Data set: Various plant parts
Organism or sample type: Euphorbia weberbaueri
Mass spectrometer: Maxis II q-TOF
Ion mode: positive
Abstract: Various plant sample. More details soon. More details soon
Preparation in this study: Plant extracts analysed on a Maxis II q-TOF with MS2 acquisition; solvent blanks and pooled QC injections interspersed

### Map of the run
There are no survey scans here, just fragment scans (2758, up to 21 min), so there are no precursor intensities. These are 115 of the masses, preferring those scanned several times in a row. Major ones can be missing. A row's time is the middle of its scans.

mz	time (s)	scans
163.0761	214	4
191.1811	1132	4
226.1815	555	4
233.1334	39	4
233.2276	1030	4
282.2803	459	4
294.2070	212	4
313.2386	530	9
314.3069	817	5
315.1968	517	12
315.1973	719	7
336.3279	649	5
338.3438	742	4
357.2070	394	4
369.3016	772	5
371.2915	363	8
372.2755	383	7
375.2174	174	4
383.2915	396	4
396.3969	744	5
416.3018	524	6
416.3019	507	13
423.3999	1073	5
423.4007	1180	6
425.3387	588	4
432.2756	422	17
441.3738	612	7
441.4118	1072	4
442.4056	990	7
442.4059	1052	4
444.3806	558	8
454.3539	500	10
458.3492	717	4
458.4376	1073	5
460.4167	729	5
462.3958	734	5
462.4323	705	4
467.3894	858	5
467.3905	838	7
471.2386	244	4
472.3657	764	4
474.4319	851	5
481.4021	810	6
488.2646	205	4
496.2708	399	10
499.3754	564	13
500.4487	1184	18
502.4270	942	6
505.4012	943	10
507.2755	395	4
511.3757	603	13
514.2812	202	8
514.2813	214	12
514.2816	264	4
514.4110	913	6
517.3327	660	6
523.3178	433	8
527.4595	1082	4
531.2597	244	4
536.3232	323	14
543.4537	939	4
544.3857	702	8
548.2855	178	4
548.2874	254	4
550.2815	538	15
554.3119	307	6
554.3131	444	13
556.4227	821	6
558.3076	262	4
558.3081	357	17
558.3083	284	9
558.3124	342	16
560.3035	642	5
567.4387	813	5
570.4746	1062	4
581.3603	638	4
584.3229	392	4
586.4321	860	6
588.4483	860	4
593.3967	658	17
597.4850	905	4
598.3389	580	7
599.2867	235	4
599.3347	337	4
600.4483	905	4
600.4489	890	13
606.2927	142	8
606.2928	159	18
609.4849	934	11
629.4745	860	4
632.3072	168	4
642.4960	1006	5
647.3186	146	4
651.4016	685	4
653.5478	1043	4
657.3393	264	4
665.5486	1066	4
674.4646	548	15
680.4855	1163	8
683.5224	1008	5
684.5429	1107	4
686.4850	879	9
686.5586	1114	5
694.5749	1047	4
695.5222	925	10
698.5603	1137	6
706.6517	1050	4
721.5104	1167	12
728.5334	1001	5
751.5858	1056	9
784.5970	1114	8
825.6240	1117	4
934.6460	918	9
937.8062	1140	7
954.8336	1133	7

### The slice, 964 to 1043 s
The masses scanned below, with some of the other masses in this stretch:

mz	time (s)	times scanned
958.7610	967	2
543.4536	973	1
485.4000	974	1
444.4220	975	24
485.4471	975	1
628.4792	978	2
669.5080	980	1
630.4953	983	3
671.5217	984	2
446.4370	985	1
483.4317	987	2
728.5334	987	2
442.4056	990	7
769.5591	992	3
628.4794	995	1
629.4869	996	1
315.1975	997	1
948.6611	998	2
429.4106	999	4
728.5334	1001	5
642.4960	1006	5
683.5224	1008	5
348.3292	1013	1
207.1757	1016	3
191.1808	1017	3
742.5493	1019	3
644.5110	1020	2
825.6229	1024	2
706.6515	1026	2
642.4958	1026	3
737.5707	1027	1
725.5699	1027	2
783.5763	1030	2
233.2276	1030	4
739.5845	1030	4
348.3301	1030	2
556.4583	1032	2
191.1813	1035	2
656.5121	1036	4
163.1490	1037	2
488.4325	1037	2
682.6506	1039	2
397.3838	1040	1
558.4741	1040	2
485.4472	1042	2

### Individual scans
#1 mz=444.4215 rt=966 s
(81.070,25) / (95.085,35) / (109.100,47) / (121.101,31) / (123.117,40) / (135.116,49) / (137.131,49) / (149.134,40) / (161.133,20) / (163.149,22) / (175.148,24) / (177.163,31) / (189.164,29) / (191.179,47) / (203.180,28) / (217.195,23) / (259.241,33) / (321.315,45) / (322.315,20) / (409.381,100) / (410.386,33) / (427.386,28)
Ion C30H54NO+, likely [M+NH4]+ of C30H50O; structure open. (p = 0.86). Likely class: Prenol lipids.
Peak formulas, by exact mass: m/z 81.070 C6H9+; m/z 95.085 C7H11+; m/z 109.100 C8H13+; m/z 121.101 C9H13+; m/z 123.117 C9H15+; m/z 135.116 C10H15+; m/z 137.131 C10H17+; m/z 161.133 C12H17+; m/z 163.149 C12H19+; m/z 175.148 C13H19+; m/z 177.163 C13H21+; m/z 189.164 C14H21+; m/z 191.179 C14H23+; m/z 203.180 C15H23+; m/z 217.195 C16H25+; m/z 259.241 C19H31+; m/z 321.315 C22H41O+; m/z 409.381 C30H49+ (H2O + NH3 lost)

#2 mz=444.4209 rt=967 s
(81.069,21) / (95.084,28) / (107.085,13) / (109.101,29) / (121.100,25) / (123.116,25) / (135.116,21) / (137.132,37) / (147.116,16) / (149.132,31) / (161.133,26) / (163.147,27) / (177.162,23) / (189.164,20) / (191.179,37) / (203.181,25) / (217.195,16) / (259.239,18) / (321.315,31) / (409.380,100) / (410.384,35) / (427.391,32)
Ion C30H54NO+, likely [M+NH4]+ of C30H50O; structure open. (p = 0.88). Likely class: Prenol lipids.
Peak formulas, by exact mass: m/z 81.069 C6H9+; m/z 95.084 C7H11+; m/z 107.085 C8H11+; m/z 109.101 C8H13+; m/z 121.100 C9H13+; m/z 123.116 C9H15+; m/z 135.116 C10H15+; m/z 137.132 C10H17+; m/z 147.116 C11H15+; m/z 149.132 C11H17+; m/z 161.133 C12H17+; m/z 163.147 C12H19+; m/z 177.162 C13H21+; m/z 189.164 C14H21+; m/z 191.179 C14H23+; m/z 203.181 C15H23+; m/z 217.195 C16H25+; m/z 259.239 C19H31+; m/z 321.315 C22H41O+; m/z 409.380 C30H49+ (H2O + NH3 lost); m/z 427.391 C30H51O+ (NH3 lost)

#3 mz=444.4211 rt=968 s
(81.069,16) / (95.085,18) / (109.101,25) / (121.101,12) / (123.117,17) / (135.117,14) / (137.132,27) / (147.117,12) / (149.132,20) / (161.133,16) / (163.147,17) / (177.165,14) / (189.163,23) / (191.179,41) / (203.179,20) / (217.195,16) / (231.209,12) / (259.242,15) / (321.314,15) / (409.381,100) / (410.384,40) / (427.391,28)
Ion C30H54NO+, likely [M+NH4]+ of C30H50O; structure open. (p = 0.88). Likely class: Prenol lipids.
Peak formulas, by exact mass: m/z 81.069 C6H9+; m/z 95.085 C7H11+; m/z 109.101 C8H13+; m/z 121.101 C9H13+; m/z 123.117 C9H15+; m/z 135.117 C10H15+; m/z 137.132 C10H17+; m/z 147.117 C11H15+; m/z 149.132 C11H17+; m/z 161.133 C12H17+; m/z 163.147 C12H19+; m/z 177.165 C13H21+; m/z 189.163 C14H21+; m/z 191.179 C14H23+; m/z 203.179 C15H23+; m/z 217.195 C16H25+; m/z 231.209 C17H27+; m/z 259.242 C19H31+; m/z 321.314 C22H41O+; m/z 409.381 C30H49+ (H2O + NH3 lost); m/z 427.391 C30H51O+ (NH3 lost)

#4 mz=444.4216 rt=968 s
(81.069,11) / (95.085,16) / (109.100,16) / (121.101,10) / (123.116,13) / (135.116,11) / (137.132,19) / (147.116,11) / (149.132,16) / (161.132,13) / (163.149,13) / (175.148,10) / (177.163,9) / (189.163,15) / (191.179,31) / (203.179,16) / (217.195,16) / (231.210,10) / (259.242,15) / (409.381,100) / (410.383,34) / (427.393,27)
Ion C30H54NO+, likely [M+NH4]+ of C30H50O; structure open. (p = 0.88). Likely class: Prenol lipids.
Peak formulas, by exact mass: m/z 81.069 C6H9+; m/z 95.085 C7H11+; m/z 109.100 C8H13+; m/z 121.101 C9H13+; m/z 123.116 C9H15+; m/z 135.116 C10H15+; m/z 137.132 C10H17+; m/z 147.116 C11H15+; m/z 149.132 C11H17+; m/z 161.132 C12H17+; m/z 163.149 C12H19+; m/z 175.148 C13H19+; m/z 177.163 C13H21+; m/z 189.163 C14H21+; m/z 191.179 C14H23+; m/z 203.179 C15H23+; m/z 217.195 C16H25+; m/z 231.210 C17H27+; m/z 259.242 C19H31+; m/z 409.381 C30H49+ (H2O + NH3 lost); m/z 427.393 C30H51O+ (NH3 lost)

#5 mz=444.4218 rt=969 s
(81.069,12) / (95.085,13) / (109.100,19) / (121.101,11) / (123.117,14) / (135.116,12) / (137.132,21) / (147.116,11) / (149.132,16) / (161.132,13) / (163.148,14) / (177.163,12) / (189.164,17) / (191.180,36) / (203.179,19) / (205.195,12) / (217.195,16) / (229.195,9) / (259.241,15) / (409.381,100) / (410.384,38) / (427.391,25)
Ion C30H54NO+, likely [M+NH4]+ of C30H50O; structure open. (p = 0.88). Likely class: Prenol lipids.
Peak formulas, by exact mass: m/z 81.069 C6H9+; m/z 95.085 C7H11+; m/z 109.100 C8H13+; m/z 121.101 C9H13+; m/z 123.117 C9H15+; m/z 135.116 C10H15+; m/z 137.132 C10H17+; m/z 147.116 C11H15+; m/z 149.132 C11H17+; m/z 161.132 C12H17+; m/z 163.148 C12H19+; m/z 177.163 C13H21+; m/z 189.164 C14H21+; m/z 191.180 C14H23+; m/z 203.179 C15H23+; m/z 205.195 C15H25+; m/z 217.195 C16H25+; m/z 229.195 C17H25+; m/z 259.241 C19H31+; m/z 409.381 C30H49+ (H2O + NH3 lost); m/z 427.391 C30H51O+ (NH3 lost)

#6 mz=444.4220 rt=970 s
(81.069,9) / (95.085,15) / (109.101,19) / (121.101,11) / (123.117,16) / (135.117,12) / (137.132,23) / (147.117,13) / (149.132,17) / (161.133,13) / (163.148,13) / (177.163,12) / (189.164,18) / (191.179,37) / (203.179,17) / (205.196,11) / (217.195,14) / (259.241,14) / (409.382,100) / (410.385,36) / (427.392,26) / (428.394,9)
Ion C30H54NO+, likely [M+NH4]+ of C30H50O; structure open. (p = 0.88). Likely class: Prenol lipids.
Peak formulas, by exact mass: m/z 81.069 C6H9+; m/z 95.085 C7H11+; m/z 109.101 C8H13+; m/z 121.101 C9H13+; m/z 123.117 C9H15+; m/z 135.117 C10H15+; m/z 137.132 C10H17+; m/z 147.117 C11H15+; m/z 149.132 C11H17+; m/z 161.133 C12H17+; m/z 163.148 C12H19+; m/z 177.163 C13H21+; m/z 189.164 C14H21+; m/z 191.179 C14H23+; m/z 203.179 C15H23+; m/z 205.196 C15H25+; m/z 217.195 C16H25+; m/z 259.241 C19H31+; m/z 409.382 C30H49+ (H2O + NH3 lost); m/z 427.392 C30H51O+ (NH3 lost)

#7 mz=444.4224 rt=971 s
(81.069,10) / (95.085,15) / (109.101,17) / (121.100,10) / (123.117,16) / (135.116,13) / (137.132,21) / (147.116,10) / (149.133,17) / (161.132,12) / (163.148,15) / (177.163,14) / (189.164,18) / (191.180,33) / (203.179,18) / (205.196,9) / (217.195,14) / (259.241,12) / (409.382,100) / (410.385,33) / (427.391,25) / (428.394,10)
Ion C30H54NO+, likely [M+NH4]+ of C30H50O; structure open. (p = 0.88). Likely class: Prenol lipids.
Peak formulas, by exact mass: m/z 81.069 C6H9+; m/z 95.085 C7H11+; m/z 109.101 C8H13+; m/z 121.100 C9H13+; m/z 123.117 C9H15+; m/z 135.116 C10H15+; m/z 137.132 C10H17+; m/z 147.116 C11H15+; m/z 149.133 C11H17+; m/z 161.132 C12H17+; m/z 163.148 C12H19+; m/z 177.163 C13H21+; m/z 189.164 C14H21+; m/z 191.180 C14H23+; m/z 203.179 C15H23+; m/z 205.196 C15H25+; m/z 217.195 C16H25+; m/z 259.241 C19H31+; m/z 409.382 C30H49+ (H2O + NH3 lost); m/z 427.391 C30H51O+ (NH3 lost)

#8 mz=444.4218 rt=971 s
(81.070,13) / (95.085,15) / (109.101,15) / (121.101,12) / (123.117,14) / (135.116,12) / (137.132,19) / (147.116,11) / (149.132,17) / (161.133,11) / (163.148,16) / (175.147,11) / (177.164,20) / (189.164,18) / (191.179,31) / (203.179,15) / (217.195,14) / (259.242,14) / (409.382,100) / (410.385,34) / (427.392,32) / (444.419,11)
Ion C30H54NO+, likely [M+NH4]+ of C30H50O; structure open. (p = 0.88). Likely class: Prenol lipids.
Peak formulas, by exact mass: m/z 81.070 C6H9+; m/z 95.085 C7H11+; m/z 109.101 C8H13+; m/z 121.101 C9H13+; m/z 123.117 C9H15+; m/z 135.116 C10H15+; m/z 137.132 C10H17+; m/z 147.116 C11H15+; m/z 149.132 C11H17+; m/z 161.133 C12H17+; m/z 163.148 C12H19+; m/z 175.147 C13H19+; m/z 177.164 C13H21+; m/z 189.164 C14H21+; m/z 191.179 C14H23+; m/z 203.179 C15H23+; m/z 217.195 C16H25+; m/z 259.242 C19H31+; m/z 409.382 C30H49+ (H2O + NH3 lost); m/z 427.392 C30H51O+ (NH3 lost); m/z 444.419 precursor

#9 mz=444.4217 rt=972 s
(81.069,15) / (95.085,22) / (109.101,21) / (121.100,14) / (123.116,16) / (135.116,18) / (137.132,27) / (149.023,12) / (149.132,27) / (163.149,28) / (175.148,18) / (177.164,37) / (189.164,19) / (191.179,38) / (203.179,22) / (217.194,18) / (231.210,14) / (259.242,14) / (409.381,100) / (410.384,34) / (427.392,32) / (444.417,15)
Ion C30H54NO+, likely [M+NH4]+ of C30H50O; structure open. (p = 0.88). Likely class: Prenol lipids.
Peak formulas, by exact mass: m/z 81.069 C6H9+; m/z 95.085 C7H11+; m/z 109.101 C8H13+; m/z 121.100 C9H13+; m/z 123.116 C9H15+; m/z 135.116 C10H15+; m/z 137.132 C10H17+; m/z 149.132 C11H17+; m/z 163.149 C12H19+; m/z 175.148 C13H19+; m/z 177.164 C13H21+; m/z 189.164 C14H21+; m/z 191.179 C14H23+; m/z 203.179 C15H23+; m/z 217.194 C16H25+; m/z 231.210 C17H27+; m/z 259.242 C19H31+; m/z 409.381 C30H49+ (H2O + NH3 lost); m/z 427.392 C30H51O+ (NH3 lost); m/z 444.417 precursor

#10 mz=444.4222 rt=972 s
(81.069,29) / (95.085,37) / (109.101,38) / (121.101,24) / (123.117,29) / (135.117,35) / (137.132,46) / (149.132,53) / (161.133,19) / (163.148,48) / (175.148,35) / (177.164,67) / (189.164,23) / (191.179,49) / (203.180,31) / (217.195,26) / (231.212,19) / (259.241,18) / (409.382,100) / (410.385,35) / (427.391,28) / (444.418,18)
Ion C30H54NO+, likely [M+NH4]+ of C30H50O; structure open. (p = 0.88). Likely class: Prenol lipids.
Peak formulas, by exact mass: m/z 81.069 C6H9+; m/z 95.085 C7H11+; m/z 109.101 C8H13+; m/z 121.101 C9H13+; m/z 123.117 C9H15+; m/z 135.117 C10H15+; m/z 137.132 C10H17+; m/z 149.132 C11H17+; m/z 161.133 C12H17+; m/z 163.148 C12H19+; m/z 175.148 C13H19+; m/z 177.164 C13H21+; m/z 189.164 C14H21+; m/z 191.179 C14H23+; m/z 203.180 C15H23+; m/z 217.195 C16H25+; m/z 231.212 C17H27+; m/z 259.241 C19H31+; m/z 409.382 C30H49+ (H2O + NH3 lost); m/z 427.391 C30H51O+ (NH3 lost); m/z 444.418 precursor

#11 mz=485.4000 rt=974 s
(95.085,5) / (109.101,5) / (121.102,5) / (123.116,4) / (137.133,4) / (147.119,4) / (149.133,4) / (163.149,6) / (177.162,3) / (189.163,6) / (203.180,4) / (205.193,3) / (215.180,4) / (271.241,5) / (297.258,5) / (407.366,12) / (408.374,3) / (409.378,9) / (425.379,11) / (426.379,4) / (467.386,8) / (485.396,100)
Ion C32H53O3+, likely [M+H]+ of C32H52O3; structure open. (p = 0.71).
Peak formulas, by exact mass: m/z 95.085 C7H11+; m/z 109.101 C8H13+; m/z 121.102 C9H13+; m/z 123.116 C9H15+; m/z 137.133 C10H17+; m/z 149.133 C11H17+; m/z 163.149 C12H19+; m/z 177.162 C13H21+; m/z 189.163 C14H21+; m/z 203.180 C15H23+; m/z 205.193 C15H25+; m/z 215.180 C16H23+; m/z 271.241 C20H31+; m/z 297.258 C22H33+; m/z 407.366 C30H47+ (C2H6O3 lost); m/z 409.378 C30H49+ (C2H4O3 lost); m/z 425.379 C30H49O+ (C2H4O2 lost); m/z 467.386 C32H51O2+ (H2O lost); m/z 485.396 precursor

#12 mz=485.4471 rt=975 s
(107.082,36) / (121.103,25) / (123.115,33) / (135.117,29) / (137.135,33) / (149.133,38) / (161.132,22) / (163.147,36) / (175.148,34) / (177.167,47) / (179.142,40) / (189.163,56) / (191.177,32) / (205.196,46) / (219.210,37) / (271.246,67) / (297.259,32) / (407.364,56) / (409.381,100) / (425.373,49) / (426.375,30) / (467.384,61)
The ion is C32H57N2O+. Another ion of the same compound would help confirm this. (p = 0.90).
Peak formulas, by exact mass: m/z 123.115 C9H15+; m/z 135.117 C10H15+; m/z 149.133 C11H17+; m/z 161.132 C12H17+; m/z 163.147 C12H19+; m/z 175.148 C13H19+; m/z 179.142 C12H19O+; m/z 189.163 C14H21+; m/z 191.177 C14H23+; m/z 205.196 C15H25+; m/z 219.210 C16H27+; m/z 297.259 C22H33+; m/z 407.364 C30H47+; m/z 409.381 C30H49+ (C2H8N2O lost); m/z 425.373 C30H49O+ (C2H8N2 lost); m/z 426.375 C29H48NO+ (C3H9N lost)

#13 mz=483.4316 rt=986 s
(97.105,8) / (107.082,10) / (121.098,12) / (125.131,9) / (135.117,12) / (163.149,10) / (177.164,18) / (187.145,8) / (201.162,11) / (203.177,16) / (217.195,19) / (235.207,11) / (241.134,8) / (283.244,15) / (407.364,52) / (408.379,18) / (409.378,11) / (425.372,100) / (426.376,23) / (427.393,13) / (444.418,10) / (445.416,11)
Low-mass fragments fit 163.149 C12H19+, 125.131 C9H17+.

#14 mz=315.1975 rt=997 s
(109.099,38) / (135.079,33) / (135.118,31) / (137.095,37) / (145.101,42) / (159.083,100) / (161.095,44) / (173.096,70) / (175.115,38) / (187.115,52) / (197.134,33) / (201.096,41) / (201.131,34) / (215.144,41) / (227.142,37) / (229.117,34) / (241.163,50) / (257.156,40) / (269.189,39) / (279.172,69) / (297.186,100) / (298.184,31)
The ion is C20H27O3+. (p = 0.90).
Peak formulas, by exact mass: m/z 109.099 C8H13+; m/z 135.079 C9H11O+; m/z 135.118 C10H15+; m/z 137.095 C9H13O+; m/z 145.101 C11H13+; m/z 161.095 C11H13O+; m/z 173.096 C12H13O+; m/z 197.134 C15H17+; m/z 215.144 C15H19O+; m/z 227.142 C16H19O+ (C4H8O2 lost); m/z 257.156 C17H21O2+ (C3H6O lost); m/z 269.189 C19H25O+ (CH2O2 lost); m/z 279.172 C20H23O+ (2 H2O lost); m/z 297.186 C20H25O2+ (H2O lost)

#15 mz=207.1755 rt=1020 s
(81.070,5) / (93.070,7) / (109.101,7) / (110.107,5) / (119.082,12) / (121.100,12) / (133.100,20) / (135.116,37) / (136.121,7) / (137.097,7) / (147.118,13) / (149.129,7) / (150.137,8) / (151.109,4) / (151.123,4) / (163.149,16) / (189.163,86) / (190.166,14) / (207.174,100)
The ion is C14H23O+. (p = 1.00).
Peak formulas, by exact mass: m/z 81.070 C6H9+; m/z 93.070 C7H9+; m/z 109.101 C8H13+ (C6H10O lost); m/z 121.100 C9H13+ (C5H10O lost); m/z 133.100 C10H13+ (C4H10O lost); m/z 135.116 C10H15+ (C4H8O lost); m/z 137.097 C9H13O+ (C5H10 lost); m/z 147.118 C11H15+ (C3H8O lost); m/z 163.149 C12H19+ (C2H4O lost); m/z 189.163 C14H21+ (H2O lost); m/z 207.174 precursor

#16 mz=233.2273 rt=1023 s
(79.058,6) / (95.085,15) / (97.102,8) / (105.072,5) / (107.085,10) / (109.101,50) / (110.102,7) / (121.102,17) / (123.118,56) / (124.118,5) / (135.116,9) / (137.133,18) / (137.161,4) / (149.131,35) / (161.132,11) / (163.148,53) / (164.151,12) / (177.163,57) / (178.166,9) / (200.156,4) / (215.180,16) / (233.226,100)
The ion is C17H29+. (p = 1.00).
Peak formulas, by exact mass: m/z 95.085 C7H11+; m/z 97.102 C7H13+; m/z 107.085 C8H11+; m/z 109.101 C8H13+; m/z 121.102 C9H13+; m/z 123.118 C9H15+; m/z 135.116 C10H15+ (C7H14 lost); m/z 137.133 C10H17+ (C7H12 lost); m/z 149.131 C11H17+ (C6H12 lost); m/z 161.132 C12H17+ (C5H12 lost); m/z 163.148 C12H19+ (C5H10 lost); m/z 177.163 C13H21+ (C4H8 lost); m/z 233.226 precursor

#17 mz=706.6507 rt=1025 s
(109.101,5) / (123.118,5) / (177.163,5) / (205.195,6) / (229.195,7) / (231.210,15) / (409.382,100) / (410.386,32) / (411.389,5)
Ion C48H84NO2+, likely [M+NH4]+ of C48H80O2; structure open. (p = 0.98). Likely class: Prenol lipids.
Peak formulas, by exact mass: m/z 109.101 C8H13+; m/z 123.118 C9H15+; m/z 177.163 C13H21+; m/z 205.195 C15H25+; m/z 229.195 C17H25+; m/z 231.210 C17H27+; m/z 409.382 C30H49+
Chance of each structure for C48H80O2 [M+NH4]+: CCCCCC=CCC=CCCCCCCCC(=O)OC1CCC2(C)C3=C(CCC2C1(C)C)C1(C)CCC(C(C)CCC=C(C)C)C1(C)CC3 (36%); C=C(C)C1CCC2(C)CCC3(C)C(CCC4C5(C)CCC(OC(=O)CC=CCCCCCCCC=CCCCCC)C(C)(C)C5CCC43C)C12 (10%); other (54%)

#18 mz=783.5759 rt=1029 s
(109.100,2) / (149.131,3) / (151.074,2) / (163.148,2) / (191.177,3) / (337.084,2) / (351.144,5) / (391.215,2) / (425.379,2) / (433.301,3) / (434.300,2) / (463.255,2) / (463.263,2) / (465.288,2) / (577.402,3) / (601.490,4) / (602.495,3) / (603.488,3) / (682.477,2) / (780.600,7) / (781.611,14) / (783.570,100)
Best ion formula, uncertain: C46H80NaO8+. Another ion of the same compound would help confirm this. (p = 0.65).
Peak formulas, by exact mass: m/z 163.148 C12H19+; m/z 465.288 C26H41O7+; m/z 601.490 C40H66NaO2+; m/z 783.570 precursor

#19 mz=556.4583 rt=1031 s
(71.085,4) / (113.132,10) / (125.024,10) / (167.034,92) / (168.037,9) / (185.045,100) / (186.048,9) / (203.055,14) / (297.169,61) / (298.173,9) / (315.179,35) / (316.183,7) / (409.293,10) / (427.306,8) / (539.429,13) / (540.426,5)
Ion C32H62NO6+, likely [M+NH4]+ of C32H58O6; structure open. (p = 0.99). Likely class: Fatty Acyls.
Peak formulas, by exact mass: m/z 71.085 C5H11+; m/z 113.132 C8H17+; m/z 125.024 C6H5O3+; m/z 167.034 C8H7O4+; m/z 185.045 C8H9O5+; m/z 203.055 C8H11O6+; m/z 297.169 C16H25O5+; m/z 315.179 C16H27O6+; m/z 427.306 C24H43O6+; m/z 539.429 C32H59O6+ (NH3 lost); m/z 540.426 C31H58NO6+ (CH4 lost)

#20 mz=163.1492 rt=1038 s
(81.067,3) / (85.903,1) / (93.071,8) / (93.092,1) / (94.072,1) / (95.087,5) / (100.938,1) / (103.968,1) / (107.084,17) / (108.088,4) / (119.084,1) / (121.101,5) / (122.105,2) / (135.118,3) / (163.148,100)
The ion is C12H19+. (p = 0.91).
Peak formulas, by exact mass: m/z 93.071 C7H9+ (C5H10 lost); m/z 95.087 C7H11+ (C5H8 lost); m/z 107.084 C8H11+ (C4H8 lost); m/z 119.084 C9H11+ (C3H8 lost); m/z 121.101 C9H13+ (C3H6 lost); m/z 135.118 C10H15+ (C2H4 lost); m/z 163.148 precursor

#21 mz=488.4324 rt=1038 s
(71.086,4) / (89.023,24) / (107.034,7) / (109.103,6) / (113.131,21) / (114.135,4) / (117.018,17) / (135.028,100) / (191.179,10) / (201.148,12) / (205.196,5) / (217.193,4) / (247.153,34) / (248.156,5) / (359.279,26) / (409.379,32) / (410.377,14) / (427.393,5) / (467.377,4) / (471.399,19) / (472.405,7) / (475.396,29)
Ion C28H58NO5+, likely [M+NH4]+ of C28H54O5; structure open. (p = 0.91).
Peak formulas, by exact mass: m/z 71.086 C5H11+; m/z 89.023 C3H5O3+; m/z 107.034 C3H7O4+; m/z 113.131 C8H17+; m/z 117.018 C4H5O4+; m/z 135.028 C4H7O5+; m/z 191.179 C14H23+; m/z 201.148 C11H21O3+; m/z 205.196 C15H25+; m/z 217.193 C16H25+; m/z 247.153 C12H23O5+; m/z 359.279 C20H39O5+; m/z 471.399 C28H55O5+ (NH3 lost)

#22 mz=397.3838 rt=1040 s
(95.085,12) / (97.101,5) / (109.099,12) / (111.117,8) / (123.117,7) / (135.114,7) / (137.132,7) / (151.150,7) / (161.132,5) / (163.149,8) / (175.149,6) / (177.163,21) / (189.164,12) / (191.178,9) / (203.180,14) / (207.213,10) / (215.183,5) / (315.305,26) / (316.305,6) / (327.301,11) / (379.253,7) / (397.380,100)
The ion is C29H49+. (p = 0.97).
Peak formulas, by exact mass: m/z 95.085 C7H11+; m/z 97.101 C7H13+; m/z 109.099 C8H13+; m/z 111.117 C8H15+; m/z 123.117 C9H15+; m/z 137.132 C10H17+; m/z 161.132 C12H17+; m/z 163.149 C12H19+; m/z 175.149 C13H19+; m/z 177.163 C13H21+; m/z 189.164 C14H21+; m/z 191.178 C14H23+; m/z 203.180 C15H23+; m/z 315.305 C23H39+ (C6H10 lost); m/z 327.301 C24H39+ (C5H10 lost); m/z 397.380 precursor

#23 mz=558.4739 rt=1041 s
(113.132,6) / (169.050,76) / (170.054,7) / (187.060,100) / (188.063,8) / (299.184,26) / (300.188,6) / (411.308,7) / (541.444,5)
Ion C32H64NO6+, likely [M+NH4]+ of C32H60O6; structure open. (p = 0.99). Likely class: Fatty Acyls.
Peak formulas, by exact mass: m/z 113.132 C8H17+; m/z 169.050 C8H9O4+; m/z 187.060 C8H11O5+; m/z 299.184 C16H27O5+; m/z 541.444 C32H61O6+ (NH3 lost)

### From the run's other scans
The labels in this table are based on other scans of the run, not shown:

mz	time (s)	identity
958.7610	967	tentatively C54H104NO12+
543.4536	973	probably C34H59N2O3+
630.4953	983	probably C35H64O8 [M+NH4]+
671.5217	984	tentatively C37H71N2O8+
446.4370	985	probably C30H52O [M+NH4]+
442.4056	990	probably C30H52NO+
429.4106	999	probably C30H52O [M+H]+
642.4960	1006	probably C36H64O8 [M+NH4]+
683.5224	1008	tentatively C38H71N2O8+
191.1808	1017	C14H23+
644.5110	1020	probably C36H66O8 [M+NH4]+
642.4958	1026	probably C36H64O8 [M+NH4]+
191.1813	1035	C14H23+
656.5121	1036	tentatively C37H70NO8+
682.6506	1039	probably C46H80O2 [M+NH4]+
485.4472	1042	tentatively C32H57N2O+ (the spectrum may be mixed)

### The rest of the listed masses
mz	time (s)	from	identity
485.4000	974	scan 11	probably C32H52O3 [M+H]+
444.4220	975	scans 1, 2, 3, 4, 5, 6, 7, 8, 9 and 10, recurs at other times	probably C30H50O [M+NH4]+ (perhaps background, or a peak's tail)
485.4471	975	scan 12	probably C32H57N2O+
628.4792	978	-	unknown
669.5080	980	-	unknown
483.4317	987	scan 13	unknown
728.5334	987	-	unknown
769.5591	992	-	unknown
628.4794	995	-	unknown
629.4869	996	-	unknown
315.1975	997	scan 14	C20H27O3+
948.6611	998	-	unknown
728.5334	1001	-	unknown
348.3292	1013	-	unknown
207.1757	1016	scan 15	C14H23O+
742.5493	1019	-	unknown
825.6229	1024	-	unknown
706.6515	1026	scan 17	probably C48H80O2 [M+NH4]+
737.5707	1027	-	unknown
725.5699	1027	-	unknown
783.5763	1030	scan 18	tentatively C46H80NaO8+
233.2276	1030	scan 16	C17H29+
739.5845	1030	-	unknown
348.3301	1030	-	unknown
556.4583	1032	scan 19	probably C32H58O6 [M+NH4]+
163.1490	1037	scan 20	C12H19+
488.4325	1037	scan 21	probably C28H54O5 [M+NH4]+
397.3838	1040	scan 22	C29H49+
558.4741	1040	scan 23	probably C32H60O6 [M+NH4]+